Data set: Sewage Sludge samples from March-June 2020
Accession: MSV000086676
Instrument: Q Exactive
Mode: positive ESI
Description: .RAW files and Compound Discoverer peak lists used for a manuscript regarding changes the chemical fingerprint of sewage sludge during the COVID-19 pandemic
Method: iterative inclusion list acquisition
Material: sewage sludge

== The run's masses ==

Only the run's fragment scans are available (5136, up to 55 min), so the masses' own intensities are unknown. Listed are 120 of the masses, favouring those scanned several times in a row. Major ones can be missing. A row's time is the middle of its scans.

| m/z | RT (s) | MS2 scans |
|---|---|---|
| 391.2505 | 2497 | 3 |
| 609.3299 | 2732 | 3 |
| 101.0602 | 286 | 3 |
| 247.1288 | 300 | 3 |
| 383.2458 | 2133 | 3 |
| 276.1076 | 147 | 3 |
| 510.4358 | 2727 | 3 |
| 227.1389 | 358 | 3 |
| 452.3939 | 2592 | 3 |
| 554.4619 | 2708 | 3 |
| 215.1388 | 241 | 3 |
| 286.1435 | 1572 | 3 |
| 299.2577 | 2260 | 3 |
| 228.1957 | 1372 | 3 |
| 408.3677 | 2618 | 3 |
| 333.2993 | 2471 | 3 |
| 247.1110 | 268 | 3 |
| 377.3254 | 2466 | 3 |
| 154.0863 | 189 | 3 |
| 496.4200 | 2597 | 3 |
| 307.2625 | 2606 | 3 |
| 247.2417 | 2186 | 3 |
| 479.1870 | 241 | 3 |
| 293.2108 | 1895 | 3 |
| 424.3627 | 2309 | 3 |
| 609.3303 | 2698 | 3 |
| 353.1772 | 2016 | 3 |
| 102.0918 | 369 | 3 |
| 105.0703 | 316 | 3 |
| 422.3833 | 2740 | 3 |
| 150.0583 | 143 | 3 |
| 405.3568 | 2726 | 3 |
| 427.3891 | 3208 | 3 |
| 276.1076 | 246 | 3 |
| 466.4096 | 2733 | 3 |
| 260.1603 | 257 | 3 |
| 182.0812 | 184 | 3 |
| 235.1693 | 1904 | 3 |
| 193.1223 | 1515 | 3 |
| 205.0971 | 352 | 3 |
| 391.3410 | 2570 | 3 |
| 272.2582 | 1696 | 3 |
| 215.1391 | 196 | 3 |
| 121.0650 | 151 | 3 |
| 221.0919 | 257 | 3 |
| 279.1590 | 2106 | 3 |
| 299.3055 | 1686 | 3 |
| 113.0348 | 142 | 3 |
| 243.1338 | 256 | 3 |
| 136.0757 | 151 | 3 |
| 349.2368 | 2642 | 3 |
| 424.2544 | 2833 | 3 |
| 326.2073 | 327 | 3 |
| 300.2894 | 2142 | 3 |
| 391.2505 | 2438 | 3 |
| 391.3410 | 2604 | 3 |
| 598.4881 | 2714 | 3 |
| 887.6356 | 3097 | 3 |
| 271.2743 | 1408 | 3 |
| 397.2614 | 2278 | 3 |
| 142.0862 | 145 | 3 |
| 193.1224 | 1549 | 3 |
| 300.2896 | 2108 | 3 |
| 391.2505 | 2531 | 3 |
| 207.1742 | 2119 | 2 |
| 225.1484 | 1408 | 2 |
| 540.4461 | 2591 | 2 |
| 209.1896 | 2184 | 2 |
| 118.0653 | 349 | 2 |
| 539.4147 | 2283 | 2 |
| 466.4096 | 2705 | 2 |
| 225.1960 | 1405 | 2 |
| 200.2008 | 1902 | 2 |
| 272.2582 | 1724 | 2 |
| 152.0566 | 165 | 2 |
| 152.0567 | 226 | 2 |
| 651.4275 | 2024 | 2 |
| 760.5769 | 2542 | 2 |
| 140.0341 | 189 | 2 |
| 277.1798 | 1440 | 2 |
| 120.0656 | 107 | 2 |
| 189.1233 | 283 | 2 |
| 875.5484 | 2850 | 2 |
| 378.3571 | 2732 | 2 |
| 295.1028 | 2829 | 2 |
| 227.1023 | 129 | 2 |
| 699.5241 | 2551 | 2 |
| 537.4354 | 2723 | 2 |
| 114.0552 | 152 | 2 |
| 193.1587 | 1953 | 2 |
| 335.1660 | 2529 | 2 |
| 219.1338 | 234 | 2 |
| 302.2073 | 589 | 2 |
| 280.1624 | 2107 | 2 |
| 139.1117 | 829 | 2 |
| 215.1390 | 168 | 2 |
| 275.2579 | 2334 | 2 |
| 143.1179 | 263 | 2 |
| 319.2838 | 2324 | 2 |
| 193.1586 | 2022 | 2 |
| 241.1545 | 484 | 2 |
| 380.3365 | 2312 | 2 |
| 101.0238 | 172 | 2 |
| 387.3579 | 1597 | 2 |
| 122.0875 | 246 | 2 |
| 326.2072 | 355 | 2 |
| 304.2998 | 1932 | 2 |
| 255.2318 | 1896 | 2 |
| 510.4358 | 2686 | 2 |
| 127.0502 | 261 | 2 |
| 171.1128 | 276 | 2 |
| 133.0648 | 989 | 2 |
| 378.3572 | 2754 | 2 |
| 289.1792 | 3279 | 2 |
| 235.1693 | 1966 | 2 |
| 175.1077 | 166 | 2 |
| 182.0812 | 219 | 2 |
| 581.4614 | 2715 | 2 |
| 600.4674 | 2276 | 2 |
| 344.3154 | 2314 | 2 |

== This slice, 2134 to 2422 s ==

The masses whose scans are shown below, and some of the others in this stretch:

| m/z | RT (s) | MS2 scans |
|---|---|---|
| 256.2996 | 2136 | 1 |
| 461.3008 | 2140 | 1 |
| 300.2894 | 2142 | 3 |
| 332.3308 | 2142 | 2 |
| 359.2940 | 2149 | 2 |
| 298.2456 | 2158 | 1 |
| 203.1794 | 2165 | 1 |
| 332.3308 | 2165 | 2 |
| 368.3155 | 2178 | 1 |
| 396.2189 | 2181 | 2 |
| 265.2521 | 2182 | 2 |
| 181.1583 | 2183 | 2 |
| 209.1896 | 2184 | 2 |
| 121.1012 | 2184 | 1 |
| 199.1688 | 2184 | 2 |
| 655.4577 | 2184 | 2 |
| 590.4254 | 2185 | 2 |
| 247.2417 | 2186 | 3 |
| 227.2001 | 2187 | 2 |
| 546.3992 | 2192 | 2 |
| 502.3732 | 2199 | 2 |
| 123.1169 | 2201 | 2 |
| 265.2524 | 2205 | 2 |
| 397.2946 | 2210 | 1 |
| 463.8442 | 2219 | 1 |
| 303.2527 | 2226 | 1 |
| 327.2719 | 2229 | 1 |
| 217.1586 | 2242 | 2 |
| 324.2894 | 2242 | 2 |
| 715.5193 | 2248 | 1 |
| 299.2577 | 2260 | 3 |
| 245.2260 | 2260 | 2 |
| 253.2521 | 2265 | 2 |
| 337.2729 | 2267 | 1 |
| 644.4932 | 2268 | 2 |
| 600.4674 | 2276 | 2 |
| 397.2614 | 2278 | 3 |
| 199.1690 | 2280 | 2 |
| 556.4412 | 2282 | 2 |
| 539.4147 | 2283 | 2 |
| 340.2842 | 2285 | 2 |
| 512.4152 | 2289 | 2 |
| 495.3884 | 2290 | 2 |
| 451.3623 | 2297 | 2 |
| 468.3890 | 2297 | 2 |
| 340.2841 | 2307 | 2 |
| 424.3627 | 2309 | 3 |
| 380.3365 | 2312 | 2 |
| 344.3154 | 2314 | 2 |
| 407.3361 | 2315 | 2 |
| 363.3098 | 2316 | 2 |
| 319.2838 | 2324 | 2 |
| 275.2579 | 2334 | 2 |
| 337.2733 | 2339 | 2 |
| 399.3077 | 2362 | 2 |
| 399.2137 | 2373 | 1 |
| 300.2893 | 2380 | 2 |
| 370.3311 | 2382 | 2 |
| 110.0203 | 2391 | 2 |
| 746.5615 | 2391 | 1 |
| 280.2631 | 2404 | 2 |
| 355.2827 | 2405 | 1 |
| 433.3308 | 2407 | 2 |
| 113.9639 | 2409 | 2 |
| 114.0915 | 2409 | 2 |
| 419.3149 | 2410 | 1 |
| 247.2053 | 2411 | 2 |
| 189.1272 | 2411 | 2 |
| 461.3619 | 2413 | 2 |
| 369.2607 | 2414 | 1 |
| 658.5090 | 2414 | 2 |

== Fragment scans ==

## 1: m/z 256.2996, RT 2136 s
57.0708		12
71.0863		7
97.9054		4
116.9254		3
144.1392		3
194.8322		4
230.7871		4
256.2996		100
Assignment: Ion formula C17H38N+; adduct and structure open. Confidence 0.99.
Assigned peaks:
  256.2996 precursor
  71.0863 C5H11+
  57.0708 C4H9+

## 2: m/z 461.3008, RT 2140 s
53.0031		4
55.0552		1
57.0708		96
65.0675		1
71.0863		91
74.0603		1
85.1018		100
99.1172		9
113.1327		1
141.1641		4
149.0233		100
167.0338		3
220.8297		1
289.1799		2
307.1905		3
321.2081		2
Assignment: Low-mass fragments fit 99.1172 C7H15+, 85.1018 C6H13+, 71.0863 C5H11+. No formula scored well. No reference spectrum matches.

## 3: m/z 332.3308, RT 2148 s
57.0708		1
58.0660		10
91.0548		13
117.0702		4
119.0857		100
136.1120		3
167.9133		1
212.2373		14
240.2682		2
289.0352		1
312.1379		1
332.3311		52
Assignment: Best ion formula, uncertain: C23H42N+. Confidence 0.79.
Assigned peaks:
  332.3311 precursor
  212.2373 C14H30N+
  119.0857 C9H11+
  91.0548 C7H7+
  58.0660 C3H8N+

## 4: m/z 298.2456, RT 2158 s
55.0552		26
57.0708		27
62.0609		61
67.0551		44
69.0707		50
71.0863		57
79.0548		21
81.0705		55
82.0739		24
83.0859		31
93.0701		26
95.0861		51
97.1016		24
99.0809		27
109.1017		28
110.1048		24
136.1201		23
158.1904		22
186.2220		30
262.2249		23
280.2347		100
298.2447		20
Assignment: Ion C18H33O3+, likely [M+H]+ of C18H32O3; structure open. What was isolated is the M+1 isotope of that ion. Confidence 0.76.

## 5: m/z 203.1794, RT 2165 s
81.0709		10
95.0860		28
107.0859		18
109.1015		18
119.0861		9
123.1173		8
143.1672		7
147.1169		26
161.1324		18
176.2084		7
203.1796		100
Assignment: Ion formula C15H23+; adduct and structure open. Confidence 1.00.
Assigned peaks:
  203.1796 precursor
  161.1324 C12H17+ loss of C3H6
  147.1169 C11H15+ loss of C4H8
  123.1173 C9H15+ loss of C6H8
  119.0861 C9H11+ loss of C6H12
  109.1015 C8H13+ loss of C7H10
  107.0859 C8H11+ loss of C7H12
  95.0860 C7H11+
  81.0709 C6H9+

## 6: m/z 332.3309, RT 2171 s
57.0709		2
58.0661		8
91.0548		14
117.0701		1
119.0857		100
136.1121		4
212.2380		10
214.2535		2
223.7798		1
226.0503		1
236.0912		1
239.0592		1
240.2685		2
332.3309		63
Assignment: Best ion formula, uncertain: C23H42N+. Confidence 0.79.
Assigned peaks:
  332.3309 precursor
  212.2380 C14H30N+
  119.0857 C9H11+
  91.0548 C7H7+
  58.0661 C3H8N+

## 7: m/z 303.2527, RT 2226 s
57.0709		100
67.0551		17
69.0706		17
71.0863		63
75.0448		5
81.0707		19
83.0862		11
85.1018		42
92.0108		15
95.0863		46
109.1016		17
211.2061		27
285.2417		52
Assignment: [M+H]+ of MG 14:0, C17H34O4; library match, given at the level the spectrum supports.
Assigned peaks:
  211.2061 C14H27O+ loss of C3H8O3
  109.1016 C8H13+
  95.0863 C7H11+
  85.1018 C6H13+
  83.0862 C6H11+
  81.0707 C6H9+
  71.0863 C5H11+
  69.0706 C5H9+
  67.0551 C5H7+
  57.0709 C4H9+

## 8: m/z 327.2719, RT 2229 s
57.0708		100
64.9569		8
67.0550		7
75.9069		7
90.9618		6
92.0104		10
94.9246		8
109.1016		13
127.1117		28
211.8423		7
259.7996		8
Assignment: Low-mass fragments fit 127.1117 C8H15O+, 109.1016 C8H13+, 67.0550 C5H7+. No formula scored well. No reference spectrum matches.

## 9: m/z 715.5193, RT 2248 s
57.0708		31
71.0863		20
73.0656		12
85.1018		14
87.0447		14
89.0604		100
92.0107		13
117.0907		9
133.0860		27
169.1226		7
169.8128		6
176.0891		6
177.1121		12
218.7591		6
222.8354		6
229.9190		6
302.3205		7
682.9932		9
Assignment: Ion C36H75O13+, likely [M+H]+ of C36H74O13; structure open. Confidence 0.94. Class: Organooxygen compounds.
Assigned peaks:
  177.1121 C8H17O4+
  169.1226 C10H17O2+
  133.0860 C6H13O3+
  117.0907 C6H13O2+
  89.0604 C4H9O2+
  87.0447 C4H7O2+
  85.1018 C6H13+
  73.0656 C4H9O+
  71.0863 C5H11+
  57.0708 C4H9+
Candidates for C36H74O13 [M+H]+, with the chance of each:
  CCCCCCCCCCCCOCCOCCOCCOCCOCCOCCOCCOCCOCCOCCOCCOCCO: 0.49
  not listed: 0.51

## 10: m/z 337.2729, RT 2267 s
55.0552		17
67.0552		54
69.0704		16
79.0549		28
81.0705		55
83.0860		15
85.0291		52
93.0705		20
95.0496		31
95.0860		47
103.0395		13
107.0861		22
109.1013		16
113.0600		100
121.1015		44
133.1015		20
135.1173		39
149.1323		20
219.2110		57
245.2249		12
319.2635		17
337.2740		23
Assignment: Ion formula C21H37O3+; adduct and structure open. Confidence 0.99.
Assigned peaks:
  337.2740 precursor
  319.2635 C21H35O2+ loss of H2O
  219.2110 C16H27+
  149.1323 C11H17+
  135.1173 C10H15+
  133.1015 C10H13+
  121.1015 C9H13+
  113.0600 C6H9O2+
  109.1013 C8H13+
  107.0861 C8H11+
  103.0395 C4H7O3+
  95.0860 C7H11+
  95.0496 C6H7O+
  93.0705 C7H9+
  85.0291 C4H5O2+
  83.0860 C6H11+
  81.0705 C6H9+
  79.0549 C6H7+
  69.0704 C5H9+
  67.0552 C5H7+
  55.0552 C4H7+

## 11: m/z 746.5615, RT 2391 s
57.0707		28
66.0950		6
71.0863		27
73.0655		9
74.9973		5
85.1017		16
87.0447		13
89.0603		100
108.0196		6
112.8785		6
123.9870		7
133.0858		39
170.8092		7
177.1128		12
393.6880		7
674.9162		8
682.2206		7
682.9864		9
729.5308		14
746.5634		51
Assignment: Ion C37H80NO13+, likely [M+NH4]+ of C37H76O13; structure open. Confidence 0.93. Class: Organooxygen compounds.
Assigned peaks:
  746.5634 precursor
  177.1128 C8H17O4+
  133.0858 C6H13O3+
  89.0603 C4H9O2+
  87.0447 C4H7O2+
  85.1017 C6H13+
  73.0655 C4H9O+
  71.0863 C5H11+
  57.0707 C4H9+

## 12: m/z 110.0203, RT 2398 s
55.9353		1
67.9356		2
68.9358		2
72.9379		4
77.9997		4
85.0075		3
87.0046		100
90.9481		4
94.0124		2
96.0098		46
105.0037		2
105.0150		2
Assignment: Likely inorganic or metal-containing ion. Confidence 0.92.

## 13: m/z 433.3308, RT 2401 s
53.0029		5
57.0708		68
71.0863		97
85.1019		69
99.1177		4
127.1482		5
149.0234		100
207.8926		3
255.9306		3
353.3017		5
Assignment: Ion C27H45O4+, likely [M+H]+ of C27H44O4; structure open. Confidence 0.92. Class: Benzene and substituted derivatives.
Assigned peaks:
  149.0234 C8H5O3+
  127.1482 C9H19+
  99.1177 C7H15+
  85.1019 C6H13+
  71.0863 C5H11+
  57.0708 C4H9+
  53.0029 C3HO+
Candidates for C27H44O4 [M+H]+, with the chance of each:
  CC(C)CCCCCCCOC(=O)c1ccccc1C(=O)OCCCCCCC(C)C: 0.14
  2-O-decyl 1-O-nonyl benzene-1,2-dicarboxylate, CCCCCCCCCCOC(=O)c1ccccc1C(=O)OCCCCCCCCC: 0.09
  not listed: 0.77

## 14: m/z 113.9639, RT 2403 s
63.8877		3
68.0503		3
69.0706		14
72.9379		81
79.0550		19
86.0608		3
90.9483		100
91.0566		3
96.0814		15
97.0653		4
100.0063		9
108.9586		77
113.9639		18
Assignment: Probably not a sample metabolite as such: iron adduct ion, FeC2H4NO+. Confidence 0.97.

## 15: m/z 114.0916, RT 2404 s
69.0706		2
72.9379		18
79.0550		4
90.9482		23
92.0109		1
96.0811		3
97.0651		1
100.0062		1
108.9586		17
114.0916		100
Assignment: Best ion formula, uncertain: C6H12NO+.

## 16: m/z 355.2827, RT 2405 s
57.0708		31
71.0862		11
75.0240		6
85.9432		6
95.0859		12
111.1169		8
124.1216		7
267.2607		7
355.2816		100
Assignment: Low-mass fragments fit 111.1169 C8H15+, 95.0859 C7H11+, 71.0862 C5H11+. No formula scored well. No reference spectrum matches.

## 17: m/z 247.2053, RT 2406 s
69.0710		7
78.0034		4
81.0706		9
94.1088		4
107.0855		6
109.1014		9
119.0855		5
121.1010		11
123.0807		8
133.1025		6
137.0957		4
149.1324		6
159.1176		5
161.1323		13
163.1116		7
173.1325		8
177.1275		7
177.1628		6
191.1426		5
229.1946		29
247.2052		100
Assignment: Ion formula C17H27O+; adduct and structure open. Confidence 1.00.
Assigned peaks:
  247.2052 precursor
  177.1275 C12H17O+ loss of C5H10
  173.1325 C13H17+ loss of C4H10O
  163.1116 C11H15O+ loss of C6H12
  161.1323 C12H17+ loss of C5H10O
  159.1176 C12H15+ loss of C5H12O
  149.1324 C11H17+ loss of C6H10O
  137.0957 C9H13O+
  133.1025 C10H13+
  123.0807 C8H11O+
  121.1010 C9H13+
  119.0855 C9H11+
  109.1014 C8H13+
  107.0855 C8H11+
  81.0706 C6H9+
  69.0710 C5H9+
Candidates for C17H26O [M+H]+, with the chance of each:
  Acetylcedrene, CC(=O)C1=C(C)C2CC3(C1)C(C)CCC3C2(C)C: 0.26
  C=CC1(C)C(=O)CC23CC1C(C)(C)C2CCC3C: 0.10
  CC1(C)CCCC2=C1CCC1(C)CCC(=O)C21C: 0.09
  C=CC(=O)C1=C(C)CCC2C(C)(C)CCCC12C: 0.05
  CC(=O)CC1=CCC23CC1C(C)(C)C2CCC3C: 0.04
  not listed: 0.46

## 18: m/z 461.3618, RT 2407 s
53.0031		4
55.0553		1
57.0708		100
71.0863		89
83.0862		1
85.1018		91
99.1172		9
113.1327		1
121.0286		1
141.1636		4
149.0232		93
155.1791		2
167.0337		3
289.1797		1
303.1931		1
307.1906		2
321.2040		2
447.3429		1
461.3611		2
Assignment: Tentatively CC(C)CCCCCCCCOC(=O)c1ccccc1C(=O)OCCCCCCCC(C)C or a related isomer (C29H48O4, [M+H]+). Confidence 0.51. Class: Benzene and substituted derivatives.
Assigned peaks:
  461.3611 precursor
  149.0232 C8H5O3+
  99.1172 C7H15+
  85.1018 C6H13+
  71.0863 C5H11+
  57.0708 C4H9+
Candidates for C29H48O4 [M+H]+, with the chance of each:
  CC(C)CCCCCCCCOC(=O)c1ccccc1C(=O)OCCCCCCCC(C)C: 0.16
  1-O-decyl 2-O-undecyl benzene-1,2-dicarboxylate, CCCCCCCCCCCOC(=O)c1ccccc1C(=O)OCCCCCCCCCC: 0.08
  CC(C)CCCCCCCCCCOC(=O)c1ccccc1C(=O)OCCCCCC(C)C: 0.05
  1-O-decyl 2-O-(9-methyldecyl) benzene-1,2-dicarboxylate, CCCCCCCCCCOC(=O)c1ccccc1C(=O)OCCCCCCCCC(C)C: 0.04
  2-O-(8-methylnonyl) 1-O-undecyl benzene-1,2-dicarboxylate, CCCCCCCCCCCOC(=O)c1ccccc1C(=O)OCCCCCCCC(C)C: 0.03
  not listed: 0.64

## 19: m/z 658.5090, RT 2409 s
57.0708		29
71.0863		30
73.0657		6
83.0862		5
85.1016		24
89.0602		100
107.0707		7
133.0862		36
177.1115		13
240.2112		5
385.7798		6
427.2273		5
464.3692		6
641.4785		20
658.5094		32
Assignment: Tentatively C13-Alcohol-10-ethoxylate, CCCCCCCCCCCCCOCCOCCOCCOCCOCCOCCOCCOCCOCCOCCO or a related isomer (C33H68O11, [M+NH4]+). Confidence 0.52. Class: Organooxygen compounds.
Assigned peaks:
  658.5094 precursor
  133.0862 C6H13O3+
  107.0707 C4H11O3+
  89.0602 C4H9O2+
  85.1016 C6H13+
  83.0862 C6H11+
  73.0657 C4H9O+
  71.0863 C5H11+
  57.0708 C4H9+
Candidates for C33H68O11 [M+NH4]+, with the chance of each:
  C13-Alcohol-10-ethoxylate, CCCCCCCCCCCCCOCCOCCOCCOCCOCCOCCOCCOCCOCCOCCO: 0.38
  CC(C)CCCCCCCCCCOCCOCCOCCOCCOCCOCCOCCOCCOCCOCCO: 0.04
  not listed: 0.58

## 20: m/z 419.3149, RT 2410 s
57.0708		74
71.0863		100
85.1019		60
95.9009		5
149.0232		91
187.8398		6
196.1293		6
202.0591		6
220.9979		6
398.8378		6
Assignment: Low-mass fragments fit 85.1019 C6H13+, 71.0863 C5H11+. No formula scored well. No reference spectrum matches.

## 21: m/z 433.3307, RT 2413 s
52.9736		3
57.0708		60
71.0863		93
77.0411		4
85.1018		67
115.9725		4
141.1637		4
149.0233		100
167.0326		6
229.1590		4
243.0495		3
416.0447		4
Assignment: Ion C27H45O4+, likely [M+H]+ of C27H44O4; structure open. Confidence 0.92. Class: Benzene and substituted derivatives.
Assigned peaks:
  229.1590 C16H21O+
  149.0233 C8H5O3+
  141.1637 C10H21+
  85.1018 C6H13+
  71.0863 C5H11+
  57.0708 C4H9+
Candidates for C27H44O4 [M+H]+, with the chance of each:
  CC(C)CCCCCCCOC(=O)c1ccccc1C(=O)OCCCCCCC(C)C: 0.14
  2-O-decyl 1-O-nonyl benzene-1,2-dicarboxylate, CCCCCCCCCCOC(=O)c1ccccc1C(=O)OCCCCCCCCC: 0.09
  not listed: 0.77

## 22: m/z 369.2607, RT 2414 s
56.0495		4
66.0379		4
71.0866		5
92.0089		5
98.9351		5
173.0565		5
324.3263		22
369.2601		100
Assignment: Low-mass fragments fit 56.0495 C3H6N+. No formula scored well. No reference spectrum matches.

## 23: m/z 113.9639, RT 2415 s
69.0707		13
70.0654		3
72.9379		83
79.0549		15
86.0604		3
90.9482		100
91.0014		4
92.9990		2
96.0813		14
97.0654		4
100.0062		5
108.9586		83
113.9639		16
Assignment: Probably not a sample metabolite as such: iron adduct ion, FeC2H4NO+. Confidence 0.97.

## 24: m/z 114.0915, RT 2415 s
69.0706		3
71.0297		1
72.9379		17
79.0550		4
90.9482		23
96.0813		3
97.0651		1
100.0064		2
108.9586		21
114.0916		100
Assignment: Best ion formula, uncertain: C6H12NO+.

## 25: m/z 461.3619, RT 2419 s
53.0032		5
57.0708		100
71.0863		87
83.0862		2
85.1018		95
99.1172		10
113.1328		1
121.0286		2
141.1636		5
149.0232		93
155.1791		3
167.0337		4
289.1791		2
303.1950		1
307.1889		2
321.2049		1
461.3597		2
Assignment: Tentatively CC(C)CCCCCCCCOC(=O)c1ccccc1C(=O)OCCCCCCCC(C)C or a related isomer (C29H48O4, [M+H]+). Confidence 0.51. Class: Benzene and substituted derivatives.
Assigned peaks:
  461.3597 precursor
  149.0232 C8H5O3+
  141.1636 C10H21+
  99.1172 C7H15+
  85.1018 C6H13+
  71.0863 C5H11+
  57.0708 C4H9+
  53.0032 C3HO+
Candidates for C29H48O4 [M+H]+, with the chance of each:
  CC(C)CCCCCCCCOC(=O)c1ccccc1C(=O)OCCCCCCCC(C)C: 0.16
  1-O-decyl 2-O-undecyl benzene-1,2-dicarboxylate, CCCCCCCCCCCOC(=O)c1ccccc1C(=O)OCCCCCCCCCC: 0.08
  CC(C)CCCCCCCCCCOC(=O)c1ccccc1C(=O)OCCCCCC(C)C: 0.05
  1-O-decyl 2-O-(9-methyldecyl) benzene-1,2-dicarboxylate, CCCCCCCCCCOC(=O)c1ccccc1C(=O)OCCCCCCCCC(C)C: 0.04
  2-O-(8-methylnonyl) 1-O-undecyl benzene-1,2-dicarboxylate, CCCCCCCCCCCOC(=O)c1ccccc1C(=O)OCCCCCCCC(C)C: 0.03
  not listed: 0.64

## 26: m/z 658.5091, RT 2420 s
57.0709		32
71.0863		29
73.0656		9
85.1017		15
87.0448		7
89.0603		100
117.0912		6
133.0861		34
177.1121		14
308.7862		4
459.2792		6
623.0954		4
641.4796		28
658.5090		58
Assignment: Tentatively C13-Alcohol-10-ethoxylate, CCCCCCCCCCCCCOCCOCCOCCOCCOCCOCCOCCOCCOCCOCCO or a related isomer (C33H68O11, [M+NH4]+). Confidence 0.52.
Assigned peaks:
  658.5090 precursor
  177.1121 C8H17O4+
  133.0861 C6H13O3+
  117.0912 C6H13O2+
  89.0603 C4H9O2+
  87.0448 C4H7O2+
  85.1017 C6H13+
  73.0656 C4H9O+
  71.0863 C5H11+
  57.0709 C4H9+
Candidates for C33H68O11 [M+NH4]+, with the chance of each:
  C13-Alcohol-10-ethoxylate, CCCCCCCCCCCCCOCCOCCOCCOCCOCCOCCOCCOCCOCCOCCO: 0.38
  CC(C)CCCCCCCCCCOCCOCCOCCOCCOCCOCCOCCOCCOCCOCCO: 0.04
  not listed: 0.58

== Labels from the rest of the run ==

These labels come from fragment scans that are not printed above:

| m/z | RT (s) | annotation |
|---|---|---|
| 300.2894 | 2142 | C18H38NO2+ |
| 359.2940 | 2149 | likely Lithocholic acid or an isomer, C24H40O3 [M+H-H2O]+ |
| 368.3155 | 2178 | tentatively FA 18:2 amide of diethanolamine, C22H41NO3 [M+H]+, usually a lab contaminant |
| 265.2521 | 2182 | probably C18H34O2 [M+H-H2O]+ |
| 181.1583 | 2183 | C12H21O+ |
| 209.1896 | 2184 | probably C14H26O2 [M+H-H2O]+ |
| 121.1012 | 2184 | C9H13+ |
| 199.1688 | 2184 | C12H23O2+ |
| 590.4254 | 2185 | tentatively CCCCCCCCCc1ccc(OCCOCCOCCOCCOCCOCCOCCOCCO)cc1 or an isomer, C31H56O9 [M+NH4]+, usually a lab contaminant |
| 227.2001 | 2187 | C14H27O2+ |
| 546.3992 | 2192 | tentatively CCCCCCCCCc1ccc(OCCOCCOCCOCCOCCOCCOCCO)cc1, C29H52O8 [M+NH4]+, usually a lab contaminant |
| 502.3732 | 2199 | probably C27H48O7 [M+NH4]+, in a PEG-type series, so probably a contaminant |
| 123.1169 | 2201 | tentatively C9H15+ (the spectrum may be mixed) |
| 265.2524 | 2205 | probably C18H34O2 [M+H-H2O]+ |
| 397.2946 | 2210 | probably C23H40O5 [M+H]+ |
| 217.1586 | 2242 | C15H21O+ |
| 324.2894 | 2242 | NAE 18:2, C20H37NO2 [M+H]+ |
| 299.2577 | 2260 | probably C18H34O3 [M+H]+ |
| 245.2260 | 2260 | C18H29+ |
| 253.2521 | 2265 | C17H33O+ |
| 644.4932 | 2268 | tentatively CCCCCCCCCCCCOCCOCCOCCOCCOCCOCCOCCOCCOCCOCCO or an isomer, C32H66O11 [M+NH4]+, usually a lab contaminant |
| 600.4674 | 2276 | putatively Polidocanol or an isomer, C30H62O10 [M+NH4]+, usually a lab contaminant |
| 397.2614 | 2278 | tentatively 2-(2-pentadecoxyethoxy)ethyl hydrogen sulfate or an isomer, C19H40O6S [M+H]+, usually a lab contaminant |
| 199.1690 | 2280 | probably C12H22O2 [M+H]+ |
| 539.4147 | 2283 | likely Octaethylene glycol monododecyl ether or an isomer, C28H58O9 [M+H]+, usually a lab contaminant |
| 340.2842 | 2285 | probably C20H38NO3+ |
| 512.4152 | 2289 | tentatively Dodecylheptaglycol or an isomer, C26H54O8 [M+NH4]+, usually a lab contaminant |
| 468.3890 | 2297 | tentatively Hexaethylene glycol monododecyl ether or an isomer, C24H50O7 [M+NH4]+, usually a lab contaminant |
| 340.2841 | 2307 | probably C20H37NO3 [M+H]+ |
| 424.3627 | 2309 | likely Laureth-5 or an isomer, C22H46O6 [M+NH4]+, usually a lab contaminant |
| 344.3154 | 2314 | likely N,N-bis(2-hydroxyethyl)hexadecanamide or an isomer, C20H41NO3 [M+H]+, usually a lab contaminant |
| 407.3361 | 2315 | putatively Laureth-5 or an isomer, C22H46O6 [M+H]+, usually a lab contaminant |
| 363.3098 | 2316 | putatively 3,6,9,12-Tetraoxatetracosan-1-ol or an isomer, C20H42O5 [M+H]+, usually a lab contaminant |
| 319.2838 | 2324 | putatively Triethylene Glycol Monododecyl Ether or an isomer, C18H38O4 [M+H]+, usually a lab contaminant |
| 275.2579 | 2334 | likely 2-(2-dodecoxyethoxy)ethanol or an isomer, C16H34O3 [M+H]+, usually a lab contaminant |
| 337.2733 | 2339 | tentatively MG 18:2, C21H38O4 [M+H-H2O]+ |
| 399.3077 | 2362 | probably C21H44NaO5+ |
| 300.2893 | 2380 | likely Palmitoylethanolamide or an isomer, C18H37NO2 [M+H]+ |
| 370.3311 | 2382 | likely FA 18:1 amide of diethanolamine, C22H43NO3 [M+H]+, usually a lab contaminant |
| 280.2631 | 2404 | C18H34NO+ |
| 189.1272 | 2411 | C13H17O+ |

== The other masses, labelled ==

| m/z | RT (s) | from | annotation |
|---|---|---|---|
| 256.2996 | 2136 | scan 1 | C17H38N+ |
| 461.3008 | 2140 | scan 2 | unknown |
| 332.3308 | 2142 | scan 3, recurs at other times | tentatively C23H42N+ (perhaps background, or a peak's tail) |
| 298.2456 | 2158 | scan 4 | perhaps an isotope peak of C18H33O3+ |
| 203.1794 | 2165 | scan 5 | C15H23+ |
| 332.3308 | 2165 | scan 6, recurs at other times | tentatively C23H42N+ (perhaps background, or a peak's tail) |
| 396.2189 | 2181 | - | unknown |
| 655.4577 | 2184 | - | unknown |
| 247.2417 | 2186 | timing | probably [M+H-2H2O]+ of the molecule that gives 265.2521 (C18H34O2) |
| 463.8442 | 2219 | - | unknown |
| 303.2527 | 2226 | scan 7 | putatively MG 14:0, C17H34O4 [M+H]+ |
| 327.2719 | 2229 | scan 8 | unknown |
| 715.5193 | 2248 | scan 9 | probably C36H74O13 [M+H]+ |
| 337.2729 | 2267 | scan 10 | C21H37O3+ |
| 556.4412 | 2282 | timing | probably [M+NH4]+ of the molecule that gives 539.4147 (likely Octaethylene glycol monododecyl ether or an isomer), usually a lab contaminant |
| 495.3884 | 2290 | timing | probably [M+H]+ of the molecule that gives 512.4152 (tentatively Dodecylheptaglycol or an isomer), usually a lab contaminant |
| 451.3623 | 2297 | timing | probably [M+H]+ of the molecule that gives 468.3890 (tentatively Hexaethylene glycol monododecyl ether or an isomer), usually a lab contaminant |
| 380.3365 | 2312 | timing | probably [M+NH4]+ of the molecule that gives 363.3098 (putatively 3,6,9,12-Tetraoxatetracosan-1-ol or an isomer), usually a lab contaminant |
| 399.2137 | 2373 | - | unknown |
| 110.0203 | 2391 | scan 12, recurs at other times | probably an inorganic or metal-containing ion (perhaps background, or a peak's tail) |
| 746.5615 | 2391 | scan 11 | probably C37H76O13 [M+NH4]+ |
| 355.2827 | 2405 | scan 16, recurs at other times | unknown (perhaps background, or a peak's tail) |
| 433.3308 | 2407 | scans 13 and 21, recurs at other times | probably C27H44O4 [M+H]+ (perhaps background, or a peak's tail) |
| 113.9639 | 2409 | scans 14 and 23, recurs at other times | probably an iron adduct ion (perhaps background, or a peak's tail) |
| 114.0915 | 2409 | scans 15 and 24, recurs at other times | tentatively C6H12NO+ (perhaps background, or a peak's tail) |
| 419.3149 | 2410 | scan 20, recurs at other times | unknown (perhaps background, or a peak's tail) |
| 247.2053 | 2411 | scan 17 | C17H27O+ |
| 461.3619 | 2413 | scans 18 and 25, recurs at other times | tentatively CC(C)CCCCCCCCOC(=O)c1ccccc1C(=O)OCCCCCCCC(C)C or an isomer, C29H48O4 [M+H]+, usually a lab contaminant (perhaps background, or a peak's tail) |
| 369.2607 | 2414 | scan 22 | unknown |
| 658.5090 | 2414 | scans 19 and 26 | tentatively C13-Alcohol-10-ethoxylate or an isomer, C33H68O11 [M+NH4]+, usually a lab contaminant |

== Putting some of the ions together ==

- At 2182 s, 2 masses probably come from one molecule, C18H34O2: 265.2521 [M+H-H2O]+ and 247.2417 [M+H-2H2O]+.
- At 2283 s, 2 masses probably come from one molecule, likely Octaethylene glycol monododecyl ether or an isomer (C28H58O9), usually a lab contaminant: 539.4147 [M+H]+ and 556.4412 [M+NH4]+.
- At 2289 s, 2 masses probably come from one molecule, tentatively Dodecylheptaglycol or an isomer (C26H54O8), usually a lab contaminant: 512.4152 [M+NH4]+ and 495.3884 [M+H]+.
- At 2297 s, 2 masses probably come from one molecule, tentatively Hexaethylene glycol monododecyl ether or an isomer (C24H50O7), usually a lab contaminant: 468.3890 [M+NH4]+ and 451.3623 [M+H]+.
- At 2316 s, 2 masses probably come from one molecule, putatively 3,6,9,12-Tetraoxatetracosan-1-ol or an isomer (C20H42O5), usually a lab contaminant: 363.3098 [M+H]+ and 380.3365 [M+NH4]+.